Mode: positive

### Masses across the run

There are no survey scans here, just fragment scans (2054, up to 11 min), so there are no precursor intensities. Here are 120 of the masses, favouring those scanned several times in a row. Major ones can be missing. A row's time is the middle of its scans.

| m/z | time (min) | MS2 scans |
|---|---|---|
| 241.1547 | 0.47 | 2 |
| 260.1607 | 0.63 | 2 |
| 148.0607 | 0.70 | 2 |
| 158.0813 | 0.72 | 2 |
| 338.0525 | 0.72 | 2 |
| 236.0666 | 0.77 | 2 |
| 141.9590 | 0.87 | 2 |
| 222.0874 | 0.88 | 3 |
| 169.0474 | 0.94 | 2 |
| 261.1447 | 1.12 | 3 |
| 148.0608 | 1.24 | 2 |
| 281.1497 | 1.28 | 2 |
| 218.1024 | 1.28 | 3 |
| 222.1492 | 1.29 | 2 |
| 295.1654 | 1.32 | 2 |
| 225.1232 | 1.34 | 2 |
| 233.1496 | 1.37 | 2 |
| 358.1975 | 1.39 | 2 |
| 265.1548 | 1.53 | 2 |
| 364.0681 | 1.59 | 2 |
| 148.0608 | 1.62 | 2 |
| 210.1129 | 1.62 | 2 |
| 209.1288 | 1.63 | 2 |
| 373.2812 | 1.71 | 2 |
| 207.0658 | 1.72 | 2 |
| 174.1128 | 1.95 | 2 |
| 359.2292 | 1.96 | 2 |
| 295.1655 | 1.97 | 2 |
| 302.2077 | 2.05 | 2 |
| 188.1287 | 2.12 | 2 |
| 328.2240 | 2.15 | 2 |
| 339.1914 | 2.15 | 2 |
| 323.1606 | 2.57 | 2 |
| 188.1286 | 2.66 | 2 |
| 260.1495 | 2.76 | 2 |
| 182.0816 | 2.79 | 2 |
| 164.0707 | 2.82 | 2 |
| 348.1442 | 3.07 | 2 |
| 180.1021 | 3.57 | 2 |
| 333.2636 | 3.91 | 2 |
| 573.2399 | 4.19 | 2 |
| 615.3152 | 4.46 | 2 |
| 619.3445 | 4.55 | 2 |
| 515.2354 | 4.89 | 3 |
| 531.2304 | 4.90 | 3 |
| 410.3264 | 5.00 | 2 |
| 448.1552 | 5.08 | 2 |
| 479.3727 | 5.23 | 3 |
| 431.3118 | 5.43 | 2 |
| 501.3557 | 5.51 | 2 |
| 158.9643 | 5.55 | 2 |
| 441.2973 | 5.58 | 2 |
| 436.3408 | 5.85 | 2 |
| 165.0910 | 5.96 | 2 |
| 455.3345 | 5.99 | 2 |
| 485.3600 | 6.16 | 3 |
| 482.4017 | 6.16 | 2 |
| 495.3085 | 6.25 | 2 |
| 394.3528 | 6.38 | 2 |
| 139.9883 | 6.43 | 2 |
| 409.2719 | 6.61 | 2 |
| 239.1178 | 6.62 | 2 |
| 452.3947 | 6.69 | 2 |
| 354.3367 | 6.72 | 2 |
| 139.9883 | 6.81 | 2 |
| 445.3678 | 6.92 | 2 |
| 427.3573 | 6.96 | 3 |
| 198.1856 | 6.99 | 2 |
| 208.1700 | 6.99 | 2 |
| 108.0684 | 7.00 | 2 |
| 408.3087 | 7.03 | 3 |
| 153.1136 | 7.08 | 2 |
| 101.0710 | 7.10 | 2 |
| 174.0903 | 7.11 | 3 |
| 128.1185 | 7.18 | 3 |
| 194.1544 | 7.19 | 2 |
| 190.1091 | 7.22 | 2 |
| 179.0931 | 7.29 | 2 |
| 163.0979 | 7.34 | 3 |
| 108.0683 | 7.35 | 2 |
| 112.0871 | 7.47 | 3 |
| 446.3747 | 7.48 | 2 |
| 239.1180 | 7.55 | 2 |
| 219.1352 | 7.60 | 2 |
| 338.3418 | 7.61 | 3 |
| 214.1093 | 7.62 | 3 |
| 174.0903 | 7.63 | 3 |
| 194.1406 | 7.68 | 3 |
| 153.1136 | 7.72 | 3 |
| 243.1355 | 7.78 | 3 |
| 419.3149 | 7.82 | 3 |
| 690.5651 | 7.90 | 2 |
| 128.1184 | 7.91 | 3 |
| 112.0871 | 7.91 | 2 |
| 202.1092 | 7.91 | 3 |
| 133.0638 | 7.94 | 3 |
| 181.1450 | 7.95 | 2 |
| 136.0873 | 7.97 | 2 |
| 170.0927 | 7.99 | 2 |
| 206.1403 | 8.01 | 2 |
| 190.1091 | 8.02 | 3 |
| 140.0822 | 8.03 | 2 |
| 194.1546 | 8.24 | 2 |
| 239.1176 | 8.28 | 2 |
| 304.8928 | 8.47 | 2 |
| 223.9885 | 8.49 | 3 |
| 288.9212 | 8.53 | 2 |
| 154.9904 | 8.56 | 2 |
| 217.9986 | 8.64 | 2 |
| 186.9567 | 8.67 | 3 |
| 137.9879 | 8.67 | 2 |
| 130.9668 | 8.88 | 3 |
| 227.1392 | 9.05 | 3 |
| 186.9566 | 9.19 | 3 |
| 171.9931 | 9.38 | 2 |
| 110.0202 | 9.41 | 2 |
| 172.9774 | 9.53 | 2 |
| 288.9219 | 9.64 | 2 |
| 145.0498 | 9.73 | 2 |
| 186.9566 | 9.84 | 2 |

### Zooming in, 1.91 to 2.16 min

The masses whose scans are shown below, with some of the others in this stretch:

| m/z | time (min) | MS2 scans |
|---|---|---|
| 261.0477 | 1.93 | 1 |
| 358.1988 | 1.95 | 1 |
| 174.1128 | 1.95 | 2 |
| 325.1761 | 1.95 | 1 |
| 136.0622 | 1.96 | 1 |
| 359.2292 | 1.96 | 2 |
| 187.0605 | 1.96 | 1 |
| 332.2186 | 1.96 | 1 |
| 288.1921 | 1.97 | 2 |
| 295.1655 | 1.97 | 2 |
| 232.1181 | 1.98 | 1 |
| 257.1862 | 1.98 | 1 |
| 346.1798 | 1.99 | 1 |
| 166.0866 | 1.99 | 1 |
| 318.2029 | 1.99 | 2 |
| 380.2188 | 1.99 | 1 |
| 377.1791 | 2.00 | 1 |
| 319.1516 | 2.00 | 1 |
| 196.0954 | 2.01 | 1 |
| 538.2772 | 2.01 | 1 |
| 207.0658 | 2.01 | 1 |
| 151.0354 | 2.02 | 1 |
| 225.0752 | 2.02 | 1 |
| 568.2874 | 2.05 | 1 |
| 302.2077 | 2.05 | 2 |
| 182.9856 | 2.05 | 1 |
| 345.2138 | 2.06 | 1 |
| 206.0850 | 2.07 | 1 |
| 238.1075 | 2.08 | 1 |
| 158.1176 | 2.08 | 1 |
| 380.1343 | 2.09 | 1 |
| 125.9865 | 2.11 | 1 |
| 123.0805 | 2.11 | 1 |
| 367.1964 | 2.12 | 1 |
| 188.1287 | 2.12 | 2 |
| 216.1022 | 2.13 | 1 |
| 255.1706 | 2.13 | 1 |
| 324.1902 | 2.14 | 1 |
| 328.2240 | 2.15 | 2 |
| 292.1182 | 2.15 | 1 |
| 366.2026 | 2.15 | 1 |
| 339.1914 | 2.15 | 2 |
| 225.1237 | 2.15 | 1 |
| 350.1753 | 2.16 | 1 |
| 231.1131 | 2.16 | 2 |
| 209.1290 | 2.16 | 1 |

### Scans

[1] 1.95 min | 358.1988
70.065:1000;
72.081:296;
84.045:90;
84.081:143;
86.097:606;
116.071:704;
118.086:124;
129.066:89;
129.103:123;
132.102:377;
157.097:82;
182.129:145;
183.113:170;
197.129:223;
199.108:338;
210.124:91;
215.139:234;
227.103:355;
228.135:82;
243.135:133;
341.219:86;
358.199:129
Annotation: Likely formula C16H27N3O6 ([M+H]+, ion C16H28N3O6+). This scan alone may not settle the call.
Structure candidates for C16H27N3O6 [M+H]+, most likely first:
- Glu-Pro-Ile, CCC(C)C(NC(=O)C1CCCN1C(=O)C(N)CCC(=O)O)C(=O)O, p=11%
- Glu-Pro-Leu, CC(C)CC(NC(=O)C1CCCN1C(=O)C(N)CCC(=O)O)C(=O)O, p=6%
- Glu-Ile-Pro, CCC(C)C(NC(=O)C(N)CCC(=O)O)C(=O)N1CCCC1C(=O)O, p=4%
- other, p=79%
Peak formulas, by exact mass:
- 70.065: C4H8N+
- 72.081: C4H10N+
- 84.045: C4H6NO+
- 84.081: C5H10N+
- 86.097: C5H12N+
- 116.071: C5H10NO2+
- 118.086: C5H12NO2+
- 129.066: C5H9N2O2+
- 129.103: C6H13N2O+
- 132.102: C6H14NO2+
- 157.097: C7H13N2O2+
- 182.129: C9H16N3O+
- 183.113: C9H15N2O2+
- 197.129: C10H17N2O2+
- 199.108: C9H15N2O3+
- 210.124: C10H16N3O2+
- 215.139: C10H19N2O3+
- 227.103: C10H15N2O4+
- 228.135: C10H18N3O3+
- 243.135: C11H19N2O4+
- 358.199: C16H28N3O6+ precursor

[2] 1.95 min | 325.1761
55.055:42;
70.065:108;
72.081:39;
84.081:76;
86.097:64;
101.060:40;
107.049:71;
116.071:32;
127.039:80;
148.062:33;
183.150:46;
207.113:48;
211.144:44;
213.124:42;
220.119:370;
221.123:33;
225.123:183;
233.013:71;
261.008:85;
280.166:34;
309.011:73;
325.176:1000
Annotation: Ion formula probably C16H25N2O5+. This scan alone may not settle the call.
Peak formulas, by exact mass:
- 55.055: C4H7+
- 70.065: C4H8N+
- 72.081: C4H10N+
- 84.081: C5H10N+
- 86.097: C5H12N+
- 101.060: C5H9O2+
- 107.049: C7H7O+
- 116.071: C5H10NO2+
- 127.039: C6H7O3+
- 183.150: C10H19N2O+
- 207.113: C11H15N2O2+
- 211.144: C11H19N2O2+
- 213.124: C10H17N2O3+
- 225.123: C11H17N2O3+
- 325.176: C16H25N2O5+ precursor

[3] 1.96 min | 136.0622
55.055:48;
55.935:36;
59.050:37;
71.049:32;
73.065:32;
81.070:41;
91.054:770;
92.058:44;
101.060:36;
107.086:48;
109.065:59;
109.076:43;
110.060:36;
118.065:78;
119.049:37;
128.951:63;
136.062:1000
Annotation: Ion formula probably C5H6N5+.

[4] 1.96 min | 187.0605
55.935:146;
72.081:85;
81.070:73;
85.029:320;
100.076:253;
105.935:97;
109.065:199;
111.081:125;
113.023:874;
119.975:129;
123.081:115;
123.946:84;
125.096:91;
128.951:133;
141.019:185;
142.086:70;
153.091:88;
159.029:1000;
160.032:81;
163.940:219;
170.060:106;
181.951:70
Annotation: Composition C8H11O5+; not identified further. Another ion of the same compound would help confirm this.
Peak formulas, by exact mass:
- 81.070: C6H9+
- 85.029: C4H5O2+
- 109.065: C7H9O+ loss of CH2O4
- 113.023: C5H5O3+ loss of C3H6O2
- 141.019: C6H5O4+ loss of C2H6O
- 159.029: C6H7O5+ loss of C2H4

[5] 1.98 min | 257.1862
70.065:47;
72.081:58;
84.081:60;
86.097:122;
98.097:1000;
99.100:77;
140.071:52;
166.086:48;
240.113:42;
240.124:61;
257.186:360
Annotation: Likely formula C13H24N2O3 ([M+H]+, ion C13H25N2O3+).
Peak formulas, by exact mass:
- 70.065: C4H8N+
- 72.081: C4H10N+
- 84.081: C5H10N+
- 86.097: C5H12N+
- 98.097: C6H12N+
- 140.071: C7H10NO2+
- 257.186: C13H25N2O3+ precursor

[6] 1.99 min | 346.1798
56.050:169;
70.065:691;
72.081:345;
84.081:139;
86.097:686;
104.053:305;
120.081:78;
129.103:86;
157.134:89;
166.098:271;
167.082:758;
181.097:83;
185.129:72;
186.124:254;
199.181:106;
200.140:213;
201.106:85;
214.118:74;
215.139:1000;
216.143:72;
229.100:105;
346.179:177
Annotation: Likely formula C15H27N3O4S ([M+H]+, ion C15H28N3O4S+).
Structure candidates for C15H27N3O4S [M+H]+, most likely first:
- Met-Pro-Val, CSCCC(N)C(=O)N1CCCC1C(=O)NC(C(=O)O)C(C)C, p=32%
- other, p=68%
Peak formulas, by exact mass:
- 56.050: C3H6N+
- 70.065: C4H8N+
- 72.081: C4H10N+
- 84.081: C5H10N+
- 86.097: C5H12N+
- 104.053: C4H10NS+
- 120.081: C8H10N+
- 129.103: C6H13N2O+
- 157.134: C8H17N2O+
- 166.098: C8H12N3O+
- 167.082: C8H11N2O2+
- 181.097: C9H13N2O2+
- 185.129: C9H17N2O2+
- 186.124: C8H16N3O2+
- 199.181: C11H23N2O+
- 200.140: C9H18N3O2+
- 201.106: C9H17N2OS+
- 214.118: C9H16N3O3+
- 215.139: C10H19N2O3+
- 229.100: C10H17N2O2S+
- 346.179: C15H28N3O4S+ precursor

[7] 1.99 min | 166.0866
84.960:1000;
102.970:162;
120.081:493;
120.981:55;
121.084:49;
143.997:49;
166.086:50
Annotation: Composition C9H12NO2+; not identified further. Much of the strong signal is not assigned to this ion.

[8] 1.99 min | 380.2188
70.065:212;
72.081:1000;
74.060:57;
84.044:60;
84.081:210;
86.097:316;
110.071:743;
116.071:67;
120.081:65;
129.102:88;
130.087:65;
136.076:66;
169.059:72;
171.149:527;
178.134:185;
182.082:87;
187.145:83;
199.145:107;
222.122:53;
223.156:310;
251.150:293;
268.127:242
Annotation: [M+H]+ of C19H29N3O5; a weak lead is Val-Val-Tyr, CC(C)C(N)C(=O)NC(C(=O)NC(Cc1ccc(O)cc1)C(=O)O)C(C)C or something close to it. Class: Polypeptides.
Peak formulas, by exact mass:
- 70.065: C4H8N+
- 72.081: C4H10N+
- 74.060: C3H8NO+
- 84.044: C4H6NO+
- 84.081: C5H10N+
- 86.097: C5H12N+
- 110.071: C5H8N3+
- 116.071: C5H10NO2+
- 120.081: C8H10N+
- 129.102: C6H13N2O+
- 130.087: C6H12NO2+
- 136.076: C8H10NO+
- 171.149: C9H19N2O+
- 178.134: C10H16N3+
- 182.082: C9H12NO3+
- 187.145: C9H19N2O2+
- 199.145: C10H19N2O2+

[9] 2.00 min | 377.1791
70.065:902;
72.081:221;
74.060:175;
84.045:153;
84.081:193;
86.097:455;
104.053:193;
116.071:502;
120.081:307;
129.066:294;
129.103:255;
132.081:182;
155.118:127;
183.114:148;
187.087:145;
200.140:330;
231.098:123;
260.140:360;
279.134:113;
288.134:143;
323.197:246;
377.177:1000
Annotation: Low-mass fragments fit 155.118 C8H15N2O+, 132.081 C9H10N+, 129.103 C6H13N2O+, 129.066 C5H9N2O2+, 120.081 C8H10N+, 116.071 C5H10NO2+, 86.097 C5H12N+, 84.081 C5H10N+, 84.045 C4H6NO+, 74.060 C3H8NO+, 72.081 C4H10N+, 70.065 C4H8N+. Possible markers: 120.081 (phenylalanine immonium), 86.097 (leucine or isoleucine immonium), 84.081 (lysine or pipecolate immonium). Formula: undetermined. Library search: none.

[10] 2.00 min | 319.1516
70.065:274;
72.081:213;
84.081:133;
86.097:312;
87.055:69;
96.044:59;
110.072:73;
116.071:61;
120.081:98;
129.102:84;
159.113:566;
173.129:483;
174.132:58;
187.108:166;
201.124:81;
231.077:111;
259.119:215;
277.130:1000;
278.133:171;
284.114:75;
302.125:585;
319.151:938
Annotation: Ion formula probably C14H19N6O3+. This scan alone may not settle the call.
Peak formulas, by exact mass:
- 70.065: C4H8N+
- 72.081: C4H10N+
- 84.081: C5H10N+
- 86.097: C5H12N+
- 87.055: C3H7N2O+
- 96.044: C5H6NO+
- 110.072: C5H8N3+
- 116.071: C5H10NO2+
- 120.081: C8H10N+
- 129.102: C6H13N2O+
- 159.113: C7H15N2O2+
- 187.108: C8H15N2O3+
- 231.077: C12H11N2O3+ loss of C2H8N4
- 259.119: C13H15N4O2+ loss of CH4N2O
- 277.130: C13H17N4O3+ loss of CH2N2
- 284.114: C14H14N5O2+ loss of H2O + NH3
- 302.125: C14H16N5O3+ loss of NH3
- 319.151: C14H19N6O3+ precursor

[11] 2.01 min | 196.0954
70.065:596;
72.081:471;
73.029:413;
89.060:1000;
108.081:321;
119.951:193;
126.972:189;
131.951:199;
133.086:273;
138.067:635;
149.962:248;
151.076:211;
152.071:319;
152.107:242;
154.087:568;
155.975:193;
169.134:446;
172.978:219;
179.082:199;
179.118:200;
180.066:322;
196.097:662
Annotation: Ion formula probably C8H15NNaO3+. Another ion of the same compound would help confirm this.

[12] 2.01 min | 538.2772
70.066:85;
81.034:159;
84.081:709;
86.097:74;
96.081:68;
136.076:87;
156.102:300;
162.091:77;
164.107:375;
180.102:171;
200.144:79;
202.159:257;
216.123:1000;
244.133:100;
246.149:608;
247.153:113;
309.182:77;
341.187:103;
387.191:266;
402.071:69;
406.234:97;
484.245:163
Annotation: Neutral losses: 3 H2O to 484.245. Low-mass fragments fit 164.107 C10H14NO+, 156.102 C8H14NO2+, 136.076 C8H10NO+, 96.081 C6H10N+, 86.097 C5H12N+, 84.081 C5H10N+, 81.034 C5H5O+, 70.066 C4H8N+. Possible markers: 84.081 (lysine or pipecolate immonium). Formula candidates: C26H40N3O9+, score 0.11. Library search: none.

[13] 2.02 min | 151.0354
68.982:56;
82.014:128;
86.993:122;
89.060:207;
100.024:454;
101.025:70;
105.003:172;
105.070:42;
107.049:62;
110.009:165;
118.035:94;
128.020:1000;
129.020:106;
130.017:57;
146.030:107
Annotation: Reads as magnesium adduct ion (MgC5H7N2O2+).

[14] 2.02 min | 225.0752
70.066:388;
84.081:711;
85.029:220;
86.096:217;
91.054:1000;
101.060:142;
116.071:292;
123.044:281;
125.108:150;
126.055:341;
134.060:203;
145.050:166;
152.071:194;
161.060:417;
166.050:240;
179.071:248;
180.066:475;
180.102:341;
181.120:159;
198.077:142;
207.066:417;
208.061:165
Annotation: Neutral losses: H2O to 207.066, CH2O2 to 179.071, CH2O2 + H2O to 161.060. Low-mass fragments fit 152.071 C8H10NO2+, 145.050 C6H9O4+, 123.044 C7H7O2+, 116.071 C5H10NO2+, 101.060 C5H9O2+, 91.054 C7H7+, 85.029 C4H5O2+, 70.066 C4H8N+. Possible markers: 91.054 (benzyl or tropylium), 70.066 (proline immonium). Formula: undetermined. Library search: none.

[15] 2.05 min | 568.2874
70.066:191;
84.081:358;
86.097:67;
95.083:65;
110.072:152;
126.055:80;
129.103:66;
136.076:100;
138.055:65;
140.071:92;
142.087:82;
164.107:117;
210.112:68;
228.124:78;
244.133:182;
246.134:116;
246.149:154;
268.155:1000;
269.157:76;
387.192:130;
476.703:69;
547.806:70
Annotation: Ion formula probably C27H42N3O10+. This scan alone may not settle the call.
Structure candidates for C27H41N3O10 [M+H]+, most likely first:
- O=C(O)C(CCc1ccccc1)NC(CCCCNCC(=O)C(O)C(O)C(O)CO)C(=O)N1CCCC1C(=O)O (in silico), p=13%
- other, p=87%
Peak formulas, by exact mass:
- 70.066: C4H8N+
- 84.081: C5H10N+
- 86.097: C5H12N+
- 110.072: C5H8N3+
- 126.055: C6H8NO2+
- 129.103: C6H13N2O+
- 136.076: C8H10NO+
- 138.055: C7H8NO2+
- 140.071: C7H10NO2+
- 142.087: C7H12NO2+
- 164.107: C10H14NO+
- 210.112: C11H16NO3+
- 228.124: C11H18NO4+
- 244.133: C15H18NO2+
- 246.134: C11H20NO5+
- 246.149: C15H20NO2+
- 268.155: C14H22NO4+
- 387.192: C21H27N2O5+

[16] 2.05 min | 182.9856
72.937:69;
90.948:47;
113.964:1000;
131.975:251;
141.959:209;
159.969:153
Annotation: Likely inorganic or metal-containing ion.

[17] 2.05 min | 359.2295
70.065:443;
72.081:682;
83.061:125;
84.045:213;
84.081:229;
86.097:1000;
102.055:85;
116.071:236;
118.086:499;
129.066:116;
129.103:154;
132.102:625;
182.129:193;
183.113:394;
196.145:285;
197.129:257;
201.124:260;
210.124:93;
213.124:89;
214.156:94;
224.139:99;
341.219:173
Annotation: [M+H]+ of C16H30N4O5; a weak lead is Gln-Val-Leu, CC(C)CC(NC(=O)C(NC(=O)C(N)CCC(N)=O)C(C)C)C(=O)O or something close to it.
Structure candidates for C16H30N4O5 [M+H]+, most likely first:
- Gln-Val-Leu, CC(C)CC(NC(=O)C(NC(=O)C(N)CCC(N)=O)C(C)C)C(=O)O, p=17%
- Gln-Val-Ile, CCC(C)C(NC(=O)C(NC(=O)C(N)CCC(N)=O)C(C)C)C(=O)O, p=10%
- Gln-Leu-Val, CC(C)CC(NC(=O)C(N)CCC(N)=O)C(=O)NC(C(=O)O)C(C)C, p=5%
- other, p=68%
Peak formulas, by exact mass:
- 70.065: C4H8N+
- 72.081: C4H10N+
- 83.061: C4H7N2+
- 84.045: C4H6NO+
- 84.081: C5H10N+
- 86.097: C5H12N+
- 102.055: C4H8NO2+
- 116.071: C5H10NO2+
- 118.086: C5H12NO2+
- 129.066: C5H9N2O2+
- 129.103: C6H13N2O+
- 132.102: C6H14NO2+
- 182.129: C9H16N3O+
- 183.113: C9H15N2O2+
- 196.145: C10H18N3O+
- 197.129: C10H17N2O2+
- 201.124: C9H17N2O3+
- 210.124: C10H16N3O2+
- 213.124: C10H17N2O3+
- 214.156: C10H20N3O2+
- 224.139: C11H18N3O2+
- 341.219: C16H29N4O4+ loss of H2O

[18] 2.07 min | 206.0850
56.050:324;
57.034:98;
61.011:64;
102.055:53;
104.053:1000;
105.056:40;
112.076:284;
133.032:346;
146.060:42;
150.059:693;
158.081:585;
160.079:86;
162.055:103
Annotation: Level 2: C8H15NO3S | [M+H]+ | CCC(=O)NC(CCSC)C(=O)O.
Peak formulas, by exact mass:
- 56.050: C3H6N+
- 57.034: C3H5O+
- 61.011: C2H5S+
- 102.055: C4H8NO2+
- 104.053: C4H10NS+
- 112.076: C6H10NO+ loss of C2H6O2S
- 133.032: C5H9O2S+ (piece *C(CCSC)C(=O)O)
- 150.059: C5H12NO2S+ (piece *NC(CCSC)C(=O)O)
- 158.081: C7H12NO3+ loss of CH4S
- 160.079: C7H14NOS+ loss of CH2O2

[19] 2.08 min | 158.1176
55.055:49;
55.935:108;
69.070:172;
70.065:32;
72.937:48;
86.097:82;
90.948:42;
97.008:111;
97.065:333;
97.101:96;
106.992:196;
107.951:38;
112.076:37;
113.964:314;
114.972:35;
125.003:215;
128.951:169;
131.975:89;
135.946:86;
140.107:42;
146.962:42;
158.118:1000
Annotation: Likely formula C8H15NO2 ([M+H]+, ion C8H16NO2+).

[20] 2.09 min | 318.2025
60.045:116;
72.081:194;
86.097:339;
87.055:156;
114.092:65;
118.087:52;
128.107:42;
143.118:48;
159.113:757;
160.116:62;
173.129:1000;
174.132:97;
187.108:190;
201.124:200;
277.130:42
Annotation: Likely formula C14H27N3O5 ([M+H]+, ion C14H28N3O5+). Class: Carboxylic acids and derivatives.
Structure candidates for C14H27N3O5 [M+H]+, most likely first:
- Ser-Val-Ile, CCC(C)C(NC(=O)C(NC(=O)C(N)CO)C(C)C)C(=O)O, p=20%
- Ser-Val-Leu, CC(C)CC(NC(=O)C(NC(=O)C(N)CO)C(C)C)C(=O)O, p=15%
- Ser-Leu-Val, CC(C)CC(NC(=O)C(N)CO)C(=O)NC(C(=O)O)C(C)C, p=7%
- other, p=58%
Peak formulas, by exact mass:
- 60.045: C2H6NO+
- 72.081: C4H10N+
- 86.097: C5H12N+
- 87.055: C3H7N2O+
- 114.092: C6H12NO+
- 118.087: C5H12NO2+
- 128.107: C7H14NO+
- 143.118: C7H15N2O+
- 159.113: C7H15N2O2+
- 173.129: C8H17N2O2+
- 187.108: C8H15N2O3+
- 201.124: C9H17N2O3+

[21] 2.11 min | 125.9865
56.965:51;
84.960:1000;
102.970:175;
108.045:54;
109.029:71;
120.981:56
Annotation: Reads as calcium adduct ion (CaC3H4NO2+).

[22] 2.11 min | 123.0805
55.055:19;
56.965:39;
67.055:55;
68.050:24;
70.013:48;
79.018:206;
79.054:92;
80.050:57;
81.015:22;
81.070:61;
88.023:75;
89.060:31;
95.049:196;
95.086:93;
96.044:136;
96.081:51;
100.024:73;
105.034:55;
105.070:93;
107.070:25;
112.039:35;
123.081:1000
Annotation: Likely formula C8H10O ([M+H]+, ion C8H11O+).
Structure candidates for C8H10O [M+H]+, most likely first:
- 1-Phenylethanol, CC(O)c1ccccc1, p=12%
- 2-Phenylethanol, OCCc1ccccc1, p=5%
- 2-Methylbenzyl alcohol, Cc1ccccc1CO, p=5%
- other, p=78%
Peak formulas, by exact mass:
- 55.055: C4H7+ loss of C4H4O
- 67.055: C5H7+ loss of C3H4O
- 79.018: C5H3O+ loss of C3H8
- 79.054: C6H7+ loss of C2H4O
- 81.070: C6H9+ loss of C2H2O
- 95.049: C6H7O+ loss of C2H4
- 95.086: C7H11+ loss of CO
- 105.070: C8H9+ loss of H2O
- 123.081: C8H11O+ precursor

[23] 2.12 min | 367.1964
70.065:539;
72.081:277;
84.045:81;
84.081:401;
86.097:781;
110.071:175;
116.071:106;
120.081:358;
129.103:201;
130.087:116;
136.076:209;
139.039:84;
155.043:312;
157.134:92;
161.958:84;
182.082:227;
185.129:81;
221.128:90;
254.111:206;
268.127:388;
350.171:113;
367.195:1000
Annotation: Low-mass fragments fit 157.134 C8H17N2O+, 139.039 C7H7O3+, 136.076 C8H10NO+, 130.087 C6H12NO2+, 129.103 C6H13N2O+, 120.081 C8H10N+, 116.071 C5H10NO2+, 110.071 C5H8N3+, 86.097 C5H12N+, 84.081 C5H10N+, 84.045 C4H6NO+, 72.081 C4H10N+, 70.065 C4H8N+. Possible markers: 136.076 (tyrosine immonium), 120.081 (phenylalanine immonium), 110.071 (histidine immonium). Formula: undetermined. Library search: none.

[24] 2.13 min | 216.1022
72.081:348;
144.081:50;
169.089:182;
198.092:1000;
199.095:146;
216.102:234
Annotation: Likely formula C13H13NO2 ([M+H]+, ion C13H14NO2+).
Peak formulas, by exact mass:
- 144.081: C10H10N+ loss of C3H4O2
- 169.089: C12H11N+•
- 198.092: C13H12NO+ loss of H2O
- 216.102: C13H14NO2+ precursor

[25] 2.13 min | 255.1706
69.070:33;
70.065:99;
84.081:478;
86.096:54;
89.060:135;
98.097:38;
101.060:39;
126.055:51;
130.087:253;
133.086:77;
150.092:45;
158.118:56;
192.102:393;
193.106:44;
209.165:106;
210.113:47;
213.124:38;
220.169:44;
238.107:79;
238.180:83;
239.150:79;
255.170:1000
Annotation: Likely formula C13H22N2O3 ([M+H]+, ion C13H23N2O3+).
Structure candidates for C13H22N2O3 [M+H]+, most likely first:
- 2-amino-6-(3-cyclobut-2-en-1-ylpropanoylamino)hexanoic acid, NC(CCCCNC(=O)CCC1C=CC1)C(=O)O, p=6%
- 1-(piperidine-2-carbonylamino)cyclohexane-1-carboxylic acid, O=C(NC1(C(=O)O)CCCCC1)C1CCCCN1, p=5%
- other, p=89%
Peak formulas, by exact mass:
- 69.070: C5H9+
- 70.065: C4H8N+
- 84.081: C5H10N+
- 86.096: C5H12N+
- 98.097: C6H12N+
- 101.060: C5H9O2+
- 126.055: C6H8NO2+
- 130.087: C6H12NO2+
- 150.092: C9H12NO+
- 158.118: C8H16NO2+ loss of C5H7NO
- 192.102: C11H14NO2+
- 209.165: C12H21N2O+ loss of CH2O2
- 210.113: C11H16NO3+ loss of C2H7N
- 213.124: C10H17N2O3+ loss of C3H6
- 255.170: C13H23N2O3+ precursor

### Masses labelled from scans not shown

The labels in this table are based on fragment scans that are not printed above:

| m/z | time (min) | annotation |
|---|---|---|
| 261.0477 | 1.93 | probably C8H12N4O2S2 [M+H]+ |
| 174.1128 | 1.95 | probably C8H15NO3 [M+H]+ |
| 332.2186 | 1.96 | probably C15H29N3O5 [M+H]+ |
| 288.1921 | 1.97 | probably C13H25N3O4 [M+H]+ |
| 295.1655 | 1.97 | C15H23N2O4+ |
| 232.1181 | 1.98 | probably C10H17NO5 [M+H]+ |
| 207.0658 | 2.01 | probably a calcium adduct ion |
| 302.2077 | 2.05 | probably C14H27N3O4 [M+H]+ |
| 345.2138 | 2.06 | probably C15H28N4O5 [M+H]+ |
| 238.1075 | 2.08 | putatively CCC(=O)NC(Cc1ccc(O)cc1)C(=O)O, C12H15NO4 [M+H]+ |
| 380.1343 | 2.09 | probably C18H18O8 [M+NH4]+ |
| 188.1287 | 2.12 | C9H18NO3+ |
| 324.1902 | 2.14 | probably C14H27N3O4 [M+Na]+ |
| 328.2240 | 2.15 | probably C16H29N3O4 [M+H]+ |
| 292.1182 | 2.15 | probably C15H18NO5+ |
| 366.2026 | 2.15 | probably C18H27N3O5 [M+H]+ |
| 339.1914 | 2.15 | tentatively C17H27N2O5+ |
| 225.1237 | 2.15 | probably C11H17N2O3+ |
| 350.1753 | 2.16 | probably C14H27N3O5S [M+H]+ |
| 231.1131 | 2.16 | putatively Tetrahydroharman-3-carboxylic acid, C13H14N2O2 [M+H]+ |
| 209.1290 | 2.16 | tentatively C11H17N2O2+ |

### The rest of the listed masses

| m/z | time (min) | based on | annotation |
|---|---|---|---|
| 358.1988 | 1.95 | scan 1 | probably C16H27N3O6 [M+H]+ |
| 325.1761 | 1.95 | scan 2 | tentatively C16H25N2O5+ |
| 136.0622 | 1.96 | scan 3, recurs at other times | tentatively C5H6N5+ (perhaps background, or a peak's tail) |
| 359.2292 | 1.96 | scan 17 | tentatively Gln-Val-Leu or an isomer, C16H30N4O5 [M+H]+ |
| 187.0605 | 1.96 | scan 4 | probably C8H11O5+ |
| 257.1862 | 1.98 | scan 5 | probably C13H24N2O3 [M+H]+ |
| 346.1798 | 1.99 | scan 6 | probably C15H27N3O4S [M+H]+ |
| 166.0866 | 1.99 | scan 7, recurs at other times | probably C9H12NO2+ (the spectrum may be mixed) (perhaps background, or a peak's tail) |
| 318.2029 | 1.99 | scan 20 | probably C14H27N3O5 [M+H]+ |
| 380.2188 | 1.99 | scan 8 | tentatively Val-Val-Tyr or an isomer, C19H29N3O5 [M+H]+ |
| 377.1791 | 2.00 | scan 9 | unlabelled |
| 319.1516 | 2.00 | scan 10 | tentatively C14H19N6O3+ |
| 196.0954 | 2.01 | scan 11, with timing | probably [M+Na]+ of the molecule that gives 174.1128 (C8H15NO3) |
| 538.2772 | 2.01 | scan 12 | unlabelled |
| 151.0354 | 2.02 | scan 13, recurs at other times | probably a magnesium adduct ion (perhaps background, or a peak's tail) |
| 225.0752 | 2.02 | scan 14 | unlabelled |
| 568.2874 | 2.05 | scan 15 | tentatively C27H42N3O10+ |
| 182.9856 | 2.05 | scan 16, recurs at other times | probably an inorganic or metal-containing ion (perhaps background, or a peak's tail) |
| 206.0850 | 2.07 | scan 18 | putatively CCC(=O)NC(CCSC)C(=O)O, C8H15NO3S [M+H]+ |
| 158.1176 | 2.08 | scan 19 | probably C8H15NO2 [M+H]+ |
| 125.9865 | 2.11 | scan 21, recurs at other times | probably a calcium adduct ion (perhaps background, or a peak's tail) |
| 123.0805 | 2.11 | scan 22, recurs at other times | probably C8H10O [M+H]+ (perhaps background, or a peak's tail) |
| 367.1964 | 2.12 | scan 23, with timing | probably [M+Na]+ of the molecule that gives 345.2138 (C15H28N4O5) |
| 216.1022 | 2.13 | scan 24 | probably C13H13NO2 [M+H]+ |
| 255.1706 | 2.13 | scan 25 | probably C13H22N2O3 [M+H]+ |

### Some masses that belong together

- At 1.95 min, 2 masses probably come from one molecule, C8H15NO3: 174.1128 [M+H]+ and 196.0954 [M+Na]+.
- At 2.06 min, 2 masses probably come from one molecule, C15H28N4O5: 345.2138 [M+H]+ and 367.1964 [M+Na]+.